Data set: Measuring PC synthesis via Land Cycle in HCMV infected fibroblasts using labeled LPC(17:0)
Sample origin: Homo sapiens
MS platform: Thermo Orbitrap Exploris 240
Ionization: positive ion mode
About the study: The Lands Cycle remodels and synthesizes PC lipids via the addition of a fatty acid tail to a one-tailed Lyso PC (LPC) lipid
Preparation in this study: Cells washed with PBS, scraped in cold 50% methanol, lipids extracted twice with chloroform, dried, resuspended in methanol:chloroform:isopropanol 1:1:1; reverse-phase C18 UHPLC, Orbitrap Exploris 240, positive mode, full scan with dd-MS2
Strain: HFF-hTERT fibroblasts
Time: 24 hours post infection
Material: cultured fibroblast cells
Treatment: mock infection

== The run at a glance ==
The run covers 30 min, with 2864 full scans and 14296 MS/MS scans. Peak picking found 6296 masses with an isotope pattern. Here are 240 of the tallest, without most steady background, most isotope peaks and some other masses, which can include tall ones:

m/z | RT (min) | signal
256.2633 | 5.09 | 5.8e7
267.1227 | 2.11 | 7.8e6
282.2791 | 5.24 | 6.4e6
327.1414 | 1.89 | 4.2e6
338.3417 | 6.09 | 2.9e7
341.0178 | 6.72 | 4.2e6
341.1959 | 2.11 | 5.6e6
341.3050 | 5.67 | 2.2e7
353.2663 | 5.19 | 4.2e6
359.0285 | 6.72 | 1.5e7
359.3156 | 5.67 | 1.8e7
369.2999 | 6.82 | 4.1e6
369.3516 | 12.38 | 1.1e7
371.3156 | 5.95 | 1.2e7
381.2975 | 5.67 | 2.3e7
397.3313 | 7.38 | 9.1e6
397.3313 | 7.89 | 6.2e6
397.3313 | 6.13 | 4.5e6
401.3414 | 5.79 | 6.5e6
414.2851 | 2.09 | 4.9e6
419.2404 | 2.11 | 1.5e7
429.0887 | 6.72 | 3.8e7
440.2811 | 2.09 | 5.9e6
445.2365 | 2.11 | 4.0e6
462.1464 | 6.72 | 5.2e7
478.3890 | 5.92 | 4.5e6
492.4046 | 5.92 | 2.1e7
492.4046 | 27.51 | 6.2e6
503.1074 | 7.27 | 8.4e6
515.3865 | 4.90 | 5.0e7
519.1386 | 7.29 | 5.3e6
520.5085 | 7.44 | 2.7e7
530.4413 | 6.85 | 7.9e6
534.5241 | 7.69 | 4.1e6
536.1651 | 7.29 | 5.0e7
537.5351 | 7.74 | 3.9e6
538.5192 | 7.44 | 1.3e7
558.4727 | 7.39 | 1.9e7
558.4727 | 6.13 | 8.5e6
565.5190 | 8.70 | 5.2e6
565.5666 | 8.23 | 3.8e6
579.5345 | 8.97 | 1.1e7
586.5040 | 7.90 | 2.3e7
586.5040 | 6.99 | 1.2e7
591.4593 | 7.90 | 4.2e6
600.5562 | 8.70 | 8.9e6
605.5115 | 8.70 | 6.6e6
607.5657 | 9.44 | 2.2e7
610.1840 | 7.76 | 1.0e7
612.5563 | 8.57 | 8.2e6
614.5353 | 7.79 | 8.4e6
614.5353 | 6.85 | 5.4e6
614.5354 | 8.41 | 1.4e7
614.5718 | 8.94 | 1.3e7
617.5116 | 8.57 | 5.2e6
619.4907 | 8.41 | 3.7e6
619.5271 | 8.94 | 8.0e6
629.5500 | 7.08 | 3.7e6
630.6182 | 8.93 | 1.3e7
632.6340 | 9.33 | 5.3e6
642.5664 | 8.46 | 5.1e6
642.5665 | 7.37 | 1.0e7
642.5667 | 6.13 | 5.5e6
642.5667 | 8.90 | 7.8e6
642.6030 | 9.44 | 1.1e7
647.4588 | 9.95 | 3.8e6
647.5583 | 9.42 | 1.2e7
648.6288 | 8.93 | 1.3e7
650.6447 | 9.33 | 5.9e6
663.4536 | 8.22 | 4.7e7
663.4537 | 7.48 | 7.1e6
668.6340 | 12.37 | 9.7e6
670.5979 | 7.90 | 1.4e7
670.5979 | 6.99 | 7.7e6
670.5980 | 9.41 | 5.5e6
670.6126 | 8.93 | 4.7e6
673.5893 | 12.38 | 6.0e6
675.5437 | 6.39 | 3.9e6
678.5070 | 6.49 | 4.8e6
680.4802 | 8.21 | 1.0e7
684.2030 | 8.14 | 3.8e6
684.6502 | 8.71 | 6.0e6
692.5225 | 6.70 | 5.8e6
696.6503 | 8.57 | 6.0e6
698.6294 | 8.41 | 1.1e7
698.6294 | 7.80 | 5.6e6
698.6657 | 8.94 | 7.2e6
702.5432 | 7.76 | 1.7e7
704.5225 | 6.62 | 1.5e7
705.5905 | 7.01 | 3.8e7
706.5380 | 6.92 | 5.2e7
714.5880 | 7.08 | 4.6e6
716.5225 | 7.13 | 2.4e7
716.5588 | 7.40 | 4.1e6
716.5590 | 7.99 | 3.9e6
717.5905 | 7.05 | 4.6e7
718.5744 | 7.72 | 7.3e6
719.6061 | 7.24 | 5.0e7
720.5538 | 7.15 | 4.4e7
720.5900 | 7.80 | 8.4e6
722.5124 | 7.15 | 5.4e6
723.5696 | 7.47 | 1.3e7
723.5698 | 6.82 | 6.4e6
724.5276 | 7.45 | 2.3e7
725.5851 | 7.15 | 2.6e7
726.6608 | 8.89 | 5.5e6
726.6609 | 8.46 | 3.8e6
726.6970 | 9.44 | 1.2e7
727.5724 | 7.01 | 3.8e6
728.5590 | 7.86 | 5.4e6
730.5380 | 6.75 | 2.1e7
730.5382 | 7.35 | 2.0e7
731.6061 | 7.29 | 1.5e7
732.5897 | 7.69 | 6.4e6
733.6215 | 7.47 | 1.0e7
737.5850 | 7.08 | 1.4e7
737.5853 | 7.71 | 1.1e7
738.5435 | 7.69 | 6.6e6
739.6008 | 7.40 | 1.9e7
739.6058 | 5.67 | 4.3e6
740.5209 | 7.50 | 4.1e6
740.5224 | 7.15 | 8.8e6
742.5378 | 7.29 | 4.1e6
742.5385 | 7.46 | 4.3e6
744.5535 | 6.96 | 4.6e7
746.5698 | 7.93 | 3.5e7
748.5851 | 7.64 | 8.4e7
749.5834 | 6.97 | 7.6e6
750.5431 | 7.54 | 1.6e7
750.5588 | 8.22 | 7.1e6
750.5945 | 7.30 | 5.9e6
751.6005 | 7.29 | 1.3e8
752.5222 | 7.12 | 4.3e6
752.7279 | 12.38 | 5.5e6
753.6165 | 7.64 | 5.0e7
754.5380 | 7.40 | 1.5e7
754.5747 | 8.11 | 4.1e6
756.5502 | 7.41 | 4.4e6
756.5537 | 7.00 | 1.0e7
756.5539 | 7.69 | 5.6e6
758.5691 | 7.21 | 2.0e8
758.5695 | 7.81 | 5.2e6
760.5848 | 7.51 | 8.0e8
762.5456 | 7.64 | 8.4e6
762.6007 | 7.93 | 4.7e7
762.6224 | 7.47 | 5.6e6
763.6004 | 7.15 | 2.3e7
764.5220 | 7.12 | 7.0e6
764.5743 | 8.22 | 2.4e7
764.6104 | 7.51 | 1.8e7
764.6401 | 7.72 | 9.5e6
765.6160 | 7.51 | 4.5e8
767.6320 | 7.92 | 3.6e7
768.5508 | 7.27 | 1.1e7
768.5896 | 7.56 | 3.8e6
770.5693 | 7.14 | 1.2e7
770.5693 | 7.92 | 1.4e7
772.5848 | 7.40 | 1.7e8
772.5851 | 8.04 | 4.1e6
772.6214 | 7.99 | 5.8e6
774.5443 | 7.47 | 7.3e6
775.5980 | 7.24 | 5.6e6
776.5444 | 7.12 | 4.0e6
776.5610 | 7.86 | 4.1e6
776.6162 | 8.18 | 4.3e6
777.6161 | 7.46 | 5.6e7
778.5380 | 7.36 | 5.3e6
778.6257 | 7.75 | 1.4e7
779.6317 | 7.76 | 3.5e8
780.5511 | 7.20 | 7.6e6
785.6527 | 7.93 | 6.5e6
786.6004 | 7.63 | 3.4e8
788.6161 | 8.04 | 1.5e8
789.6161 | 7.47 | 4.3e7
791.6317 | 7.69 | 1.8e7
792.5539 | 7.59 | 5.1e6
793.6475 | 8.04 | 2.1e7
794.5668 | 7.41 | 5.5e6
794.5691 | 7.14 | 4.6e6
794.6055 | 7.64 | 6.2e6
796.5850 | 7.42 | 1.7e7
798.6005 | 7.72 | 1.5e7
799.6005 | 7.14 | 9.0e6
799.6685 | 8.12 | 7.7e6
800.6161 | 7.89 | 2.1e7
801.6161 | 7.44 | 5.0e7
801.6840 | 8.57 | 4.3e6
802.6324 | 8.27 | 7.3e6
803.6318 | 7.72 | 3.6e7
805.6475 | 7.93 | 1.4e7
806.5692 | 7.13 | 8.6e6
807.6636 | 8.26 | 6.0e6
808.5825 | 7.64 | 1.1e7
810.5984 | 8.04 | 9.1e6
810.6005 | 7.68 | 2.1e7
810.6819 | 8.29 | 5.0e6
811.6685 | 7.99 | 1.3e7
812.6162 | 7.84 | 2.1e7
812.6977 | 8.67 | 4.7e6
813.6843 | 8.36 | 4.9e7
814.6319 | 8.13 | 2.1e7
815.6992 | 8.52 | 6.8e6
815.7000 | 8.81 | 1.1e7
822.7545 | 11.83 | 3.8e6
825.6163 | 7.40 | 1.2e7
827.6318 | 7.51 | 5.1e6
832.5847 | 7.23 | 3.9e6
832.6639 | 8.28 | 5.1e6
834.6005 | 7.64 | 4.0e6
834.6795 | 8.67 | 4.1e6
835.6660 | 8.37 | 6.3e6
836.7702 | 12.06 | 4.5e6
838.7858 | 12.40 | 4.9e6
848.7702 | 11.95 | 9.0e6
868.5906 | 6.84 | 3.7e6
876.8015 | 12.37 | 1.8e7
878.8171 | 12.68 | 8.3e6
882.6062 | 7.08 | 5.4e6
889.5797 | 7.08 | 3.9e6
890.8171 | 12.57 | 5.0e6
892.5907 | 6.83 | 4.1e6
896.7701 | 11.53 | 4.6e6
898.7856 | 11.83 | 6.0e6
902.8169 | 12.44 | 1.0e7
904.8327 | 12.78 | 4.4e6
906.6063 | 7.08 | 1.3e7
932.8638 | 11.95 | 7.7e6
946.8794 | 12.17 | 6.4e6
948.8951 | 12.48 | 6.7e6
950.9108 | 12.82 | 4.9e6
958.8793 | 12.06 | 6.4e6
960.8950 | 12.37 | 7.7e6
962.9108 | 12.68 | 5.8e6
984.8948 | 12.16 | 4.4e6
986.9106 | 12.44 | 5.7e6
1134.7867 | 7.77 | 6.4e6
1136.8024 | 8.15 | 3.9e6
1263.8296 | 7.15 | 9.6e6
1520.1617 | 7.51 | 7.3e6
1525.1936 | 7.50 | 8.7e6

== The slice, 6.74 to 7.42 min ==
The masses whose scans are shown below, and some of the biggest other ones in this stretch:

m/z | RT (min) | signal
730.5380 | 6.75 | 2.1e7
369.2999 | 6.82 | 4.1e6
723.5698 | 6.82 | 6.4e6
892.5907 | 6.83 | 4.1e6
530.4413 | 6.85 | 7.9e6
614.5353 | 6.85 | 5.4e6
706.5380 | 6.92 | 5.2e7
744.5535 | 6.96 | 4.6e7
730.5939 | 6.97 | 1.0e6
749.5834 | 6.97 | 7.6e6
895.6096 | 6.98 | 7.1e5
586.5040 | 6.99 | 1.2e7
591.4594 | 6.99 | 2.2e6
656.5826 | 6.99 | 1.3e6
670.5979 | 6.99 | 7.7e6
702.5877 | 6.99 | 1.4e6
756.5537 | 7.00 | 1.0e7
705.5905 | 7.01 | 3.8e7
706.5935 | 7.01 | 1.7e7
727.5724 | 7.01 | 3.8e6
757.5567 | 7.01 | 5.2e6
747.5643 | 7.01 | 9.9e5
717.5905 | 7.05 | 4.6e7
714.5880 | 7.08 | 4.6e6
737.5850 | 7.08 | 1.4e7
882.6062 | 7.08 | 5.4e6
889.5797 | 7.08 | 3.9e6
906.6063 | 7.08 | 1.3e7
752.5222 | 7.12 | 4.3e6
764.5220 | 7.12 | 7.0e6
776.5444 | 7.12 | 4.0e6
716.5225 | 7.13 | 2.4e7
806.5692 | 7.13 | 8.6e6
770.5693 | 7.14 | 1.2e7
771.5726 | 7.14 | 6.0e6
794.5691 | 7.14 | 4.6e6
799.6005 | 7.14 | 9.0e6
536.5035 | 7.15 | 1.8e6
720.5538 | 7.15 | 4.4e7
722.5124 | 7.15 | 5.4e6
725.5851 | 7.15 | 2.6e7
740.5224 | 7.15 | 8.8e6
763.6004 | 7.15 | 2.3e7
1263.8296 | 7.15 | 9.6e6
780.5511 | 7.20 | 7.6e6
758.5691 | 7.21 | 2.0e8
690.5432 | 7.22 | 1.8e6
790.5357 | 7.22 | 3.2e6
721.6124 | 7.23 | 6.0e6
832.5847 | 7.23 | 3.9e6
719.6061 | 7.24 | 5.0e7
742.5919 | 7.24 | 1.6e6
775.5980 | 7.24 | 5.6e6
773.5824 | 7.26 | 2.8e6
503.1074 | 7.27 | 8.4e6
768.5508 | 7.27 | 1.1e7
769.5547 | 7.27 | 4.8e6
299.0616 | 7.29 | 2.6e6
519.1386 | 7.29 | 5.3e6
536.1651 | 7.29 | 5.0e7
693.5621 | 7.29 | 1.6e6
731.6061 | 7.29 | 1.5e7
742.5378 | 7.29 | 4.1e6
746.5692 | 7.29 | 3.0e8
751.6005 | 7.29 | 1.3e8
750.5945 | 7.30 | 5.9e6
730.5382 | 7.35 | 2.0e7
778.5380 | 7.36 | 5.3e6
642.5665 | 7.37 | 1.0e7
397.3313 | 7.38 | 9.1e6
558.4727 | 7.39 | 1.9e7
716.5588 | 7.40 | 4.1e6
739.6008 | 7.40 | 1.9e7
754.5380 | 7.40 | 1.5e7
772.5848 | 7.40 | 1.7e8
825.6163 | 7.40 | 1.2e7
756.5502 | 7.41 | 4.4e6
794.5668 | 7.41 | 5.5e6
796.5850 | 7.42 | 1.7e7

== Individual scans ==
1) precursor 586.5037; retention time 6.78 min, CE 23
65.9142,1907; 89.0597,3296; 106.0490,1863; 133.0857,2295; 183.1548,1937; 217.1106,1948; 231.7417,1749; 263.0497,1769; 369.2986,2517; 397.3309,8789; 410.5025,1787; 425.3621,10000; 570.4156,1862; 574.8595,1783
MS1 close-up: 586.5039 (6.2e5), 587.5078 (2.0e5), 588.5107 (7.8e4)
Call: Likely formula C34H64O6 ([M+NH4]+, ion C34H68NO6+). Class: Glycerolipids.
Assigned peaks: 397.3309: C24H45O4+ (loss of C10H23NO2); 425.3621: C26H49O4+ (loss of C8H19NO2)

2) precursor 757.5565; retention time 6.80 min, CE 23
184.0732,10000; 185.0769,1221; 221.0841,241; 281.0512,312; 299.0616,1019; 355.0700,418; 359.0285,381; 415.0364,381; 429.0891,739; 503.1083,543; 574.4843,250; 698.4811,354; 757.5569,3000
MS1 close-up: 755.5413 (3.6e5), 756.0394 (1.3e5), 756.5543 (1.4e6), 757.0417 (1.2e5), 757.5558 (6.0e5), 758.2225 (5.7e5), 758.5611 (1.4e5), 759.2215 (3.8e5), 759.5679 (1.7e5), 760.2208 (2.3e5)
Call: Likely the lipid PC 34:3 (C42H78NO8P, [M+H]+). The selected precursor is its M+1 isotope peak. The spectrum may be mixed.

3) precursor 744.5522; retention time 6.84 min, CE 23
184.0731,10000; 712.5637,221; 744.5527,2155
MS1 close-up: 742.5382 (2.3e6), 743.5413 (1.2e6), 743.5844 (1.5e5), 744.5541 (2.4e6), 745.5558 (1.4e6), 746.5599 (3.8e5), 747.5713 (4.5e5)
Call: Likely formula C41H78NO8P ([M+H]+, ion C41H79NO8P+). Class: Glycerophospholipids.
Assigned peaks: 184.0731: C5H15NO4P+; 744.5527: C41H79NO8P+ precursor

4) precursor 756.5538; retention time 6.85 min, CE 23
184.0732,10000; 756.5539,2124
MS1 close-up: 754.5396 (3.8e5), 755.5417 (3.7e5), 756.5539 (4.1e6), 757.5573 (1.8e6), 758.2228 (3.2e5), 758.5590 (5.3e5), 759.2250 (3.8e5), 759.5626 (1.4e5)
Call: Likely the lipid PC 34:3 (C42H78NO8P, [M+H]+). A better scan would help confirm this.
Assigned peaks: 184.0732: C5H15NO4P+; 756.5539: C42H79NO8P+ precursor

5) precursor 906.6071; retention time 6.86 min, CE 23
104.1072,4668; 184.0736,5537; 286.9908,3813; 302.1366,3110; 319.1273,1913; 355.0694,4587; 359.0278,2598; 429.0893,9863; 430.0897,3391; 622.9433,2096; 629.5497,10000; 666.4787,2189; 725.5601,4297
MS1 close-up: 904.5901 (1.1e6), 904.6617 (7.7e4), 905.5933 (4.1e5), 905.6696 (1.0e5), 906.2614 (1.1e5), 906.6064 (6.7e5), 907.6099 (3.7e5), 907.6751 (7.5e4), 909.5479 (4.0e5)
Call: Tentative composition C47H89NO13P+.
Assigned peaks: 184.0736: C5H15NO4P+; 286.9908: C9H5NO10+•; 302.1366: C10H25NO7P+; 629.5497: C41H73O4+; 725.5601: C45H75NO6+•

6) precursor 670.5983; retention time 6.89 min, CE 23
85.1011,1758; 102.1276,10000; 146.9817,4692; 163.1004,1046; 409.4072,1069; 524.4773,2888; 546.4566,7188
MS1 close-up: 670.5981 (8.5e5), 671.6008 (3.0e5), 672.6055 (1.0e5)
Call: Tentative composition C40H80NO6+. A better scan would help confirm this.

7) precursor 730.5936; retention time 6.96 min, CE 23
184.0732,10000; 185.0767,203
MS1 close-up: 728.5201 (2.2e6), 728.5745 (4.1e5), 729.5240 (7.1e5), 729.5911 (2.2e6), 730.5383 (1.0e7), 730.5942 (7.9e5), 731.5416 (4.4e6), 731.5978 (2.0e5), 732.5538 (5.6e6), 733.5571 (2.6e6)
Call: [M+H]+ of SM 36:2;O2, C41H81N2O6P. The selected precursor is its M+1 isotope peak. The spectrum may be mixed.

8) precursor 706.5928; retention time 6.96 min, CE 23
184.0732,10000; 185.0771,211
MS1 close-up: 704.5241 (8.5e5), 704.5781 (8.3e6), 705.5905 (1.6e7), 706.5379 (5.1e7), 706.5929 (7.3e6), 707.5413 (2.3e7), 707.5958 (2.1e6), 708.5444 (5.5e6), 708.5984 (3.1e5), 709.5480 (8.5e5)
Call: Likely the lipid SM 34:0;O2 (C39H81N2O6P, [M+H]+). The selected precursor is its M+1 isotope peak. The spectrum may be mixed.

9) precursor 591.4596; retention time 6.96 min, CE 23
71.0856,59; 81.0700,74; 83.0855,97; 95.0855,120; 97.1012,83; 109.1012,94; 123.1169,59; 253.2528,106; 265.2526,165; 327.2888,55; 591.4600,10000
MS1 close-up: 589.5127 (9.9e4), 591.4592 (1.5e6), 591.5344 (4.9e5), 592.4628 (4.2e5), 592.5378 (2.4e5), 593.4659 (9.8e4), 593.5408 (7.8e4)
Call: Appears at about the same time as scan 1, and the two masses fit one molecule, C34H64O6, as [M+NH4]+ there and [M+Na]+ here. So this ion is probably C34H64NaO6+.
Assigned peaks: 71.0856: C5H11+; 81.0700: C6H9+; 83.0855: C6H11+; 95.0855: C7H11+; 97.1012: C7H13+; 109.1012: C8H13+; 123.1169: C9H15+; 253.2528: C17H33O+; 265.2526: C18H33O+; 327.2888: C20H39O3+; 591.4600: C34H64NaO6+ precursor

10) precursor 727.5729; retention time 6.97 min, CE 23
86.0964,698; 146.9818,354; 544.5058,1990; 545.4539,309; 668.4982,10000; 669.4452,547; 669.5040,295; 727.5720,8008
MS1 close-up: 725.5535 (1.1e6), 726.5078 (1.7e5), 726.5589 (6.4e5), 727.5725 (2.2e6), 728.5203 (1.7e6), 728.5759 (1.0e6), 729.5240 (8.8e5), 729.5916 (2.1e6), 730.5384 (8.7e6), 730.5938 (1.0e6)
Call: Likely formula C39H81N2O6P ([M+Na]+, ion C39H81N2NaO6P+).
Assigned peaks: 86.0964: C5H12N+; 544.5058: C34H67NNaO2+ (loss of C5H14NO4P); 668.4982: C36H72NNaO6P+ (loss of C3H9N); 727.5720: C39H81N2NaO6P+ precursor

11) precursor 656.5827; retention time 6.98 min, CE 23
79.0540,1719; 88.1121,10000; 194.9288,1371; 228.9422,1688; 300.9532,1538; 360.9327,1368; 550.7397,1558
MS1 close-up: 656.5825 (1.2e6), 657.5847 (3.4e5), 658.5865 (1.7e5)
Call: Composition C39H78NO6+; not identified further. A better scan would help confirm this.
Assigned peaks: 79.0540: C6H7+

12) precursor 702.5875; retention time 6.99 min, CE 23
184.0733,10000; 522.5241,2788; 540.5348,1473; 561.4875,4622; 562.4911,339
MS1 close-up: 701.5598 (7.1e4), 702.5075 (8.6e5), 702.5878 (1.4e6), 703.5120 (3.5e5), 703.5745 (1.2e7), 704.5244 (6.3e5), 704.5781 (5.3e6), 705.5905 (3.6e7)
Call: Mass differences fit C6H10O5 to 540.5348, C6H12O6 to 522.5241.

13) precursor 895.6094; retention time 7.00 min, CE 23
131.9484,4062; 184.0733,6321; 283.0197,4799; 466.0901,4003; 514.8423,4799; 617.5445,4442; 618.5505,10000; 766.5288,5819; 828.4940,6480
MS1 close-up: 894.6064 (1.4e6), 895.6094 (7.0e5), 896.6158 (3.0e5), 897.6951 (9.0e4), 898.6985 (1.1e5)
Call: Tentative composition C46H89NO13P+. The selected precursor is its M+1 isotope peak.

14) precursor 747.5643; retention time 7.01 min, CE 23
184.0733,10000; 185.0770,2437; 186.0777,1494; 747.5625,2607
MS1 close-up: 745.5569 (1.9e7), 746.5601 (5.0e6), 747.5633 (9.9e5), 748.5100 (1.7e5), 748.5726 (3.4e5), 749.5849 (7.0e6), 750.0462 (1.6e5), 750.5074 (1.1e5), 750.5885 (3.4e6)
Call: A weak lead: PC 32:2, C40H76NO8P, [M+NH4]+. This ion alone may not settle the call.
Assigned peaks: 184.0733: C5H15NO4P+; 747.5625: C40H80N2O8P+ precursor

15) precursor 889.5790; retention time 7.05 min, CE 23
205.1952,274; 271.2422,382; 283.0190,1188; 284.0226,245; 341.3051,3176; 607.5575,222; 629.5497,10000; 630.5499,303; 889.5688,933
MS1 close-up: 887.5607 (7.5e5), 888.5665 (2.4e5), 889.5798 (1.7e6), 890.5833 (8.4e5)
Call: A weak lead: PI 38:3, C47H85O13P, [M+H]+.
Assigned peaks: 341.3051: C21H41O3+; 629.5497: C41H73O4+

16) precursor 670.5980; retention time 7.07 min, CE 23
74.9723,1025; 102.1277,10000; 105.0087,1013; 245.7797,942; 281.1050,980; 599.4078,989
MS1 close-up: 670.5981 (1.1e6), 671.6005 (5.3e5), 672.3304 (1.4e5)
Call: Tentative composition C40H80NO6+. A better scan would help confirm this.
Assigned peaks: 102.1277: C6H16N+

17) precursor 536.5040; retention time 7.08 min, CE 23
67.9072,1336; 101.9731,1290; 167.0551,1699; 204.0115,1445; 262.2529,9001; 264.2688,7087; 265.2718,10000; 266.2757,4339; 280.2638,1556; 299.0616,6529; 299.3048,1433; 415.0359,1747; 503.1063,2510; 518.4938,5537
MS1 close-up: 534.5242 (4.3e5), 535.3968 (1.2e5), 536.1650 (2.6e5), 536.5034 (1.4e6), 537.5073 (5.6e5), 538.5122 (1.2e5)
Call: Tentative composition C34H66NO3+. A better scan would help confirm this.

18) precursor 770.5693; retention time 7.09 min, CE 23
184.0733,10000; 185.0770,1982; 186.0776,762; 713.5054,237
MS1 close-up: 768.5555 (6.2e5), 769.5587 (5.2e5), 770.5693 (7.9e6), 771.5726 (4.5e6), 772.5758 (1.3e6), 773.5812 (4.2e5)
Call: Tentative composition C43H81NO8P+.
Assigned peaks: 184.0733: C5H15NO4P+

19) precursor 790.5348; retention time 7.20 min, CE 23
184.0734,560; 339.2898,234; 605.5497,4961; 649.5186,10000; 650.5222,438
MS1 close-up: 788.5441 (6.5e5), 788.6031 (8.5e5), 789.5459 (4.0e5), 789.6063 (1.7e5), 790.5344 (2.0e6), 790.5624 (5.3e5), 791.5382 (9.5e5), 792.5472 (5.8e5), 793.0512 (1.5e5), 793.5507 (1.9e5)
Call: Tentative composition C45H77NO8P+. Class: Glycerophospholipids.
Assigned peaks: 184.0734: C5H15NO4P+; 605.5497: C39H73O4+ (loss of C6H4NO4P); 649.5186: C43H69O4+ (loss of C2H8NO4P)

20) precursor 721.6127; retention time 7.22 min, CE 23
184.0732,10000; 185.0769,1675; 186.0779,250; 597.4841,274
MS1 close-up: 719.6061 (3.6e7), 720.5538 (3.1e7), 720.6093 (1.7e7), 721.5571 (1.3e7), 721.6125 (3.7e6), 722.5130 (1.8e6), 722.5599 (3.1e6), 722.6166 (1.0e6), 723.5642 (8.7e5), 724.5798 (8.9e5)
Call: [M+H]+ of SM 35:0;O2, C40H83N2O6P. The selected precursor is its M+2 isotope peak. The spectrum may be mixed.

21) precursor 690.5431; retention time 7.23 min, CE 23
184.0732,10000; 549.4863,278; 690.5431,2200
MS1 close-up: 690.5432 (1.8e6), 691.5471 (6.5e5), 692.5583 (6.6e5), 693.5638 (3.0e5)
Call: Likely the lipid PC O-30:1 (C38H76NO7P, [M+H]+).
Assigned peaks: 184.0732: C5H15NO4P+; 690.5431: C38H77NO7P+ precursor

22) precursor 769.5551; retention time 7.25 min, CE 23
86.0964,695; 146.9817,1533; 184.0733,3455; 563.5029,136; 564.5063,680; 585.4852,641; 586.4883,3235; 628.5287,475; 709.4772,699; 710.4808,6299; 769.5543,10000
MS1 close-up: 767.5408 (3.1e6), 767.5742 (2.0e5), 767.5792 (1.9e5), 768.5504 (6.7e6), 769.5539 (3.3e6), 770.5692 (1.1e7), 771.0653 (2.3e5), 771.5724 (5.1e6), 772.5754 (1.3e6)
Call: Tentative composition C41H80NNaO8P+. Class: Glycerophospholipids. The selected precursor is its M+1 isotope peak.

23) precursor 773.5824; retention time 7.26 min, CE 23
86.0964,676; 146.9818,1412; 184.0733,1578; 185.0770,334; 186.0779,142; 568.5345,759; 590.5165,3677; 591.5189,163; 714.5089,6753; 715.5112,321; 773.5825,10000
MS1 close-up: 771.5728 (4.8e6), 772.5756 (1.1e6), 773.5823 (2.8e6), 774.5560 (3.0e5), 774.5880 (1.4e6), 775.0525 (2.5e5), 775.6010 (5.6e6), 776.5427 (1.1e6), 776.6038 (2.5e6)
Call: Mass differences fit C3H9N to 714.5089.

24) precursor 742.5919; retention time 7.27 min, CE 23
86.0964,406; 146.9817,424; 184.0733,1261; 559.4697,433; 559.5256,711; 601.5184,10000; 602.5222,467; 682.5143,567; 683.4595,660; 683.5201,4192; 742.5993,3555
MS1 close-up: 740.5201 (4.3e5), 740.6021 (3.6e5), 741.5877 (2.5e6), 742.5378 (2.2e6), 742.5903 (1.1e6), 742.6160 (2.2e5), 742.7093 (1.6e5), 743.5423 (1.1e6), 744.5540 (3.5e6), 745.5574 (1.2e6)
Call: Tentative composition C40H83N2NaO6P+. The selected precursor is its M+1 isotope peak. The spectrum may be mixed.

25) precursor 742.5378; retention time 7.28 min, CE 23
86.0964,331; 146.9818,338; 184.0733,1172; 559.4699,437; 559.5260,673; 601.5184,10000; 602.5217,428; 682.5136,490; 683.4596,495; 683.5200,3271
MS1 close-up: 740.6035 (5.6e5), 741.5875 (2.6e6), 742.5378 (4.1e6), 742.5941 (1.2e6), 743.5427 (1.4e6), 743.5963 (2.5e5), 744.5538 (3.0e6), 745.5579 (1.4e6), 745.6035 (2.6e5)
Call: Composition C39H78NNaO8P+; not identified further. Class: Glycerophospholipids. This ion alone may not settle the call.
Assigned peaks: 559.4699: C34H64NaO4+ (loss of C5H14NO4P); 682.5136: C37H74NNaO6P+ (loss of C2H4O2)

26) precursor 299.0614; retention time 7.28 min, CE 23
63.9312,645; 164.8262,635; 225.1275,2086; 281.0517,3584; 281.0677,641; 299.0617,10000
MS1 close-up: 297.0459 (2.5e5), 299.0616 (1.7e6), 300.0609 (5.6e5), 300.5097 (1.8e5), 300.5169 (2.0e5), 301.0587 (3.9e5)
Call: Tentative composition C20H12OP+. May be an in-source fragment.

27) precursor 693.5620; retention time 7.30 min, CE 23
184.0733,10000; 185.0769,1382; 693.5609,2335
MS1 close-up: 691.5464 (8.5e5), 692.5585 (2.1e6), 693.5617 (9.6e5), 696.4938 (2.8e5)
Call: [M+H]+ of PC O-30:0, C38H78NO7P. The selected precursor is its M+1 isotope peak.

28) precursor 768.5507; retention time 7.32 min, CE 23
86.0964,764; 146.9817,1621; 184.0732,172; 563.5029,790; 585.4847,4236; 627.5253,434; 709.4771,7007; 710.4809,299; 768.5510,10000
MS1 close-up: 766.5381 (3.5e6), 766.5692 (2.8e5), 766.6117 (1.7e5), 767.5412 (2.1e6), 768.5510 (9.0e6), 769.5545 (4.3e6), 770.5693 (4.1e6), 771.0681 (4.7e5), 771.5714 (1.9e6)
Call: [M+Na]+ of PC 33:1, C41H80NO8P.
Assigned peaks: 86.0964: C5H12N+; 146.9817: C2H5NaO4P+; 563.5029: C36H67O4+; 585.4847: C36H66NaO4+ (loss of C5H14NO4P); 709.4771: C38H71NaO8P+ (loss of C3H9N); 768.5510: C41H80NNaO8P+ precursor

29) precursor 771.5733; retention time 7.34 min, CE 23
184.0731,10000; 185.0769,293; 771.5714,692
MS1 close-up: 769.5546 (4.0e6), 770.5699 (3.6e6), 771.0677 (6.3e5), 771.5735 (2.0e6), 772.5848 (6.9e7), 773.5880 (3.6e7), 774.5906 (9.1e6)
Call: Tentative composition C43H81NO8P+.

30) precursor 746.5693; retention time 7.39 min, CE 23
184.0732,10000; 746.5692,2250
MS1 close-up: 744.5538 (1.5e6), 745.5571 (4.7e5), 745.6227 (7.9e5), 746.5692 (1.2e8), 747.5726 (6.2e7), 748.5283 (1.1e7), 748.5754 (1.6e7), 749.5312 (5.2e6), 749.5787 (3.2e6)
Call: Comes out with scan 28, and together they fit one molecule, C41H80NO8P, as [M+Na]+ there and [M+H]+ here. That would make the ion C41H81NO8P+.
Assigned peaks: 184.0732: C5H15NO4P+; 746.5692: C41H81NO8P+ precursor

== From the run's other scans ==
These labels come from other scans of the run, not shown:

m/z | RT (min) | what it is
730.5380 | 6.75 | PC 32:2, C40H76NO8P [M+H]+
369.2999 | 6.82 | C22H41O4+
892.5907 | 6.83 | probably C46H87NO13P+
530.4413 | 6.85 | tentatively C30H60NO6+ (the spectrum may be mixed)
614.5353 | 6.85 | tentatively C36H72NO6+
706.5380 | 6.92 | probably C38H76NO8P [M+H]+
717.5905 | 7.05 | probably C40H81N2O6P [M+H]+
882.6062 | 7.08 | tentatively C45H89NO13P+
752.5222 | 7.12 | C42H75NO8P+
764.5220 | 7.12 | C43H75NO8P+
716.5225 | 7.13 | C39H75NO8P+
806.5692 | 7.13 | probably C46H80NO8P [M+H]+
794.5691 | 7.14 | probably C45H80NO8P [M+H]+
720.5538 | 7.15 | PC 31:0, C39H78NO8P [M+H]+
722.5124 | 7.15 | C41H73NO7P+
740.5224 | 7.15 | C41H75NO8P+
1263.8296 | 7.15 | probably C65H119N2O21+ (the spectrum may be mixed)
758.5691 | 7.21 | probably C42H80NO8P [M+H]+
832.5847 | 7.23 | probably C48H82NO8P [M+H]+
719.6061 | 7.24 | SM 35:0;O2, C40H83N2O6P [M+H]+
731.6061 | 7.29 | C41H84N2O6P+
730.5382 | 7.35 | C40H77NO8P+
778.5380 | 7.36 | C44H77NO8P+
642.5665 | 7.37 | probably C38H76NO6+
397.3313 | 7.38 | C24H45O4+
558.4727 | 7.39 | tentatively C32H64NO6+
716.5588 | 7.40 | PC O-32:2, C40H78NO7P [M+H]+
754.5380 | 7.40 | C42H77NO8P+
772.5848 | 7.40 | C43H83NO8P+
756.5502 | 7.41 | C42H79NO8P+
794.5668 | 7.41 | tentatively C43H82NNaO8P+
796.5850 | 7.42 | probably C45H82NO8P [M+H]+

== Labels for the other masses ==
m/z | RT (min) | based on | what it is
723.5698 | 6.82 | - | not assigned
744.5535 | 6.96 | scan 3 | probably C41H78NO8P [M+H]+
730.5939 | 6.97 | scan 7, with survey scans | probably an isotope peak of 729.5916
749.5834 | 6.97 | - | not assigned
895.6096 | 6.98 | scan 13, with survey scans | probably an isotope peak of 894.6060
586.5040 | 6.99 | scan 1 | probably C34H64O6 [M+NH4]+
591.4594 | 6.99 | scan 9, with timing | probably [M+Na]+ of the molecule that gives 586.5040 (C34H64O6)
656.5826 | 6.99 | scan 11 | probably C39H78NO6+
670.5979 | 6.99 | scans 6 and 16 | tentatively C40H80NO6+
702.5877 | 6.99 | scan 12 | not assigned
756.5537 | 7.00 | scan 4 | likely PC 34:3, C42H78NO8P [M+H]+
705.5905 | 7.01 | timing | probably [M+H]+ of the molecule that gives 727.5724 (C39H81N2O6P)
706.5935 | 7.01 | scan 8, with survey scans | probably an isotope peak of 705.5905
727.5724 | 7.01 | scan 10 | probably C39H81N2O6P [M+Na]+
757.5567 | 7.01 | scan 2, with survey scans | probably an isotope peak of 756.5537
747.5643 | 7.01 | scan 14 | tentatively PC 32:2, C40H76NO8P [M+NH4]+
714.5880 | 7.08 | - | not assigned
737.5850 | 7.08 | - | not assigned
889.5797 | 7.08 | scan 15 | tentatively PI 38:3, C47H85O13P [M+H]+
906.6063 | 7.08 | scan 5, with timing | probably [M+NH4]+ of the molecule that gives 889.5797 (tentatively PI 38:3)
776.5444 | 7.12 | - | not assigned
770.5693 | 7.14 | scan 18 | tentatively C43H81NO8P+
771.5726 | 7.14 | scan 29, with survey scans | probably an isotope peak of 770.5693
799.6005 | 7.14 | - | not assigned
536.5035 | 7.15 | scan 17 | tentatively C34H66NO3+
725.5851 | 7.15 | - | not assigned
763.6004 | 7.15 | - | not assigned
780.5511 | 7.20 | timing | probably [M+Na]+ of the molecule that gives 758.5691 (C42H80NO8P)
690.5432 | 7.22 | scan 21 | likely PC O-30:1, C38H76NO7P [M+H]+
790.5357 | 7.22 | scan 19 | tentatively C45H77NO8P+
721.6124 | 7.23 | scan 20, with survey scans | probably an isotope peak of 719.6061
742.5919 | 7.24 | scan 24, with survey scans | probably an isotope peak of 741.5876
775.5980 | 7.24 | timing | probably [M+NH4]+ of the molecule that gives 758.5691 (C42H80NO8P)
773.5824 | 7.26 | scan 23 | not assigned
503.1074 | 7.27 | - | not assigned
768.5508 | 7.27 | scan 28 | PC 33:1, C41H80NO8P [M+Na]+
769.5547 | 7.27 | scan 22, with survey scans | probably an isotope peak of 768.5508
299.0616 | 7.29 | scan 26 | tentatively C20H12OP+
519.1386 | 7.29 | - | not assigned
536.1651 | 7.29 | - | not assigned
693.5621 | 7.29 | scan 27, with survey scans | probably an isotope peak of 692.5588
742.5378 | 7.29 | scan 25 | probably C39H78NNaO8P+
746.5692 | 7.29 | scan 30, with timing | probably [M+H]+ of the molecule that gives 768.5508 (PC 33:1)
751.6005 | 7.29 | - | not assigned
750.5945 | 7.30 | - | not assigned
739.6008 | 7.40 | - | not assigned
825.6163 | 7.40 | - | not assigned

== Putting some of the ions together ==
- At 6.99 min, 2 masses probably come from one molecule, C34H64O6: 586.5040 [M+NH4]+ and 591.4594 [M+Na]+.
- At 7.01 min, 2 masses probably come from one molecule, C39H81N2O6P: 727.5724 [M+Na]+ and 705.5905 [M+H]+.
- At 7.08 min, 2 masses probably come from one molecule, tentatively PI 38:3 (C47H85O13P): 889.5797 [M+H]+ and 906.6063 [M+NH4]+.
- At 7.21 min, 3 masses probably come from one molecule, C42H80NO8P: 758.5691 [M+H]+, 780.5511 [M+Na]+ and 775.5980 [M+NH4]+.
- At 7.27 min, 2 masses probably come from one molecule, PC 33:1 (C41H80NO8P): 768.5508 [M+Na]+ and 746.5692 [M+H]+.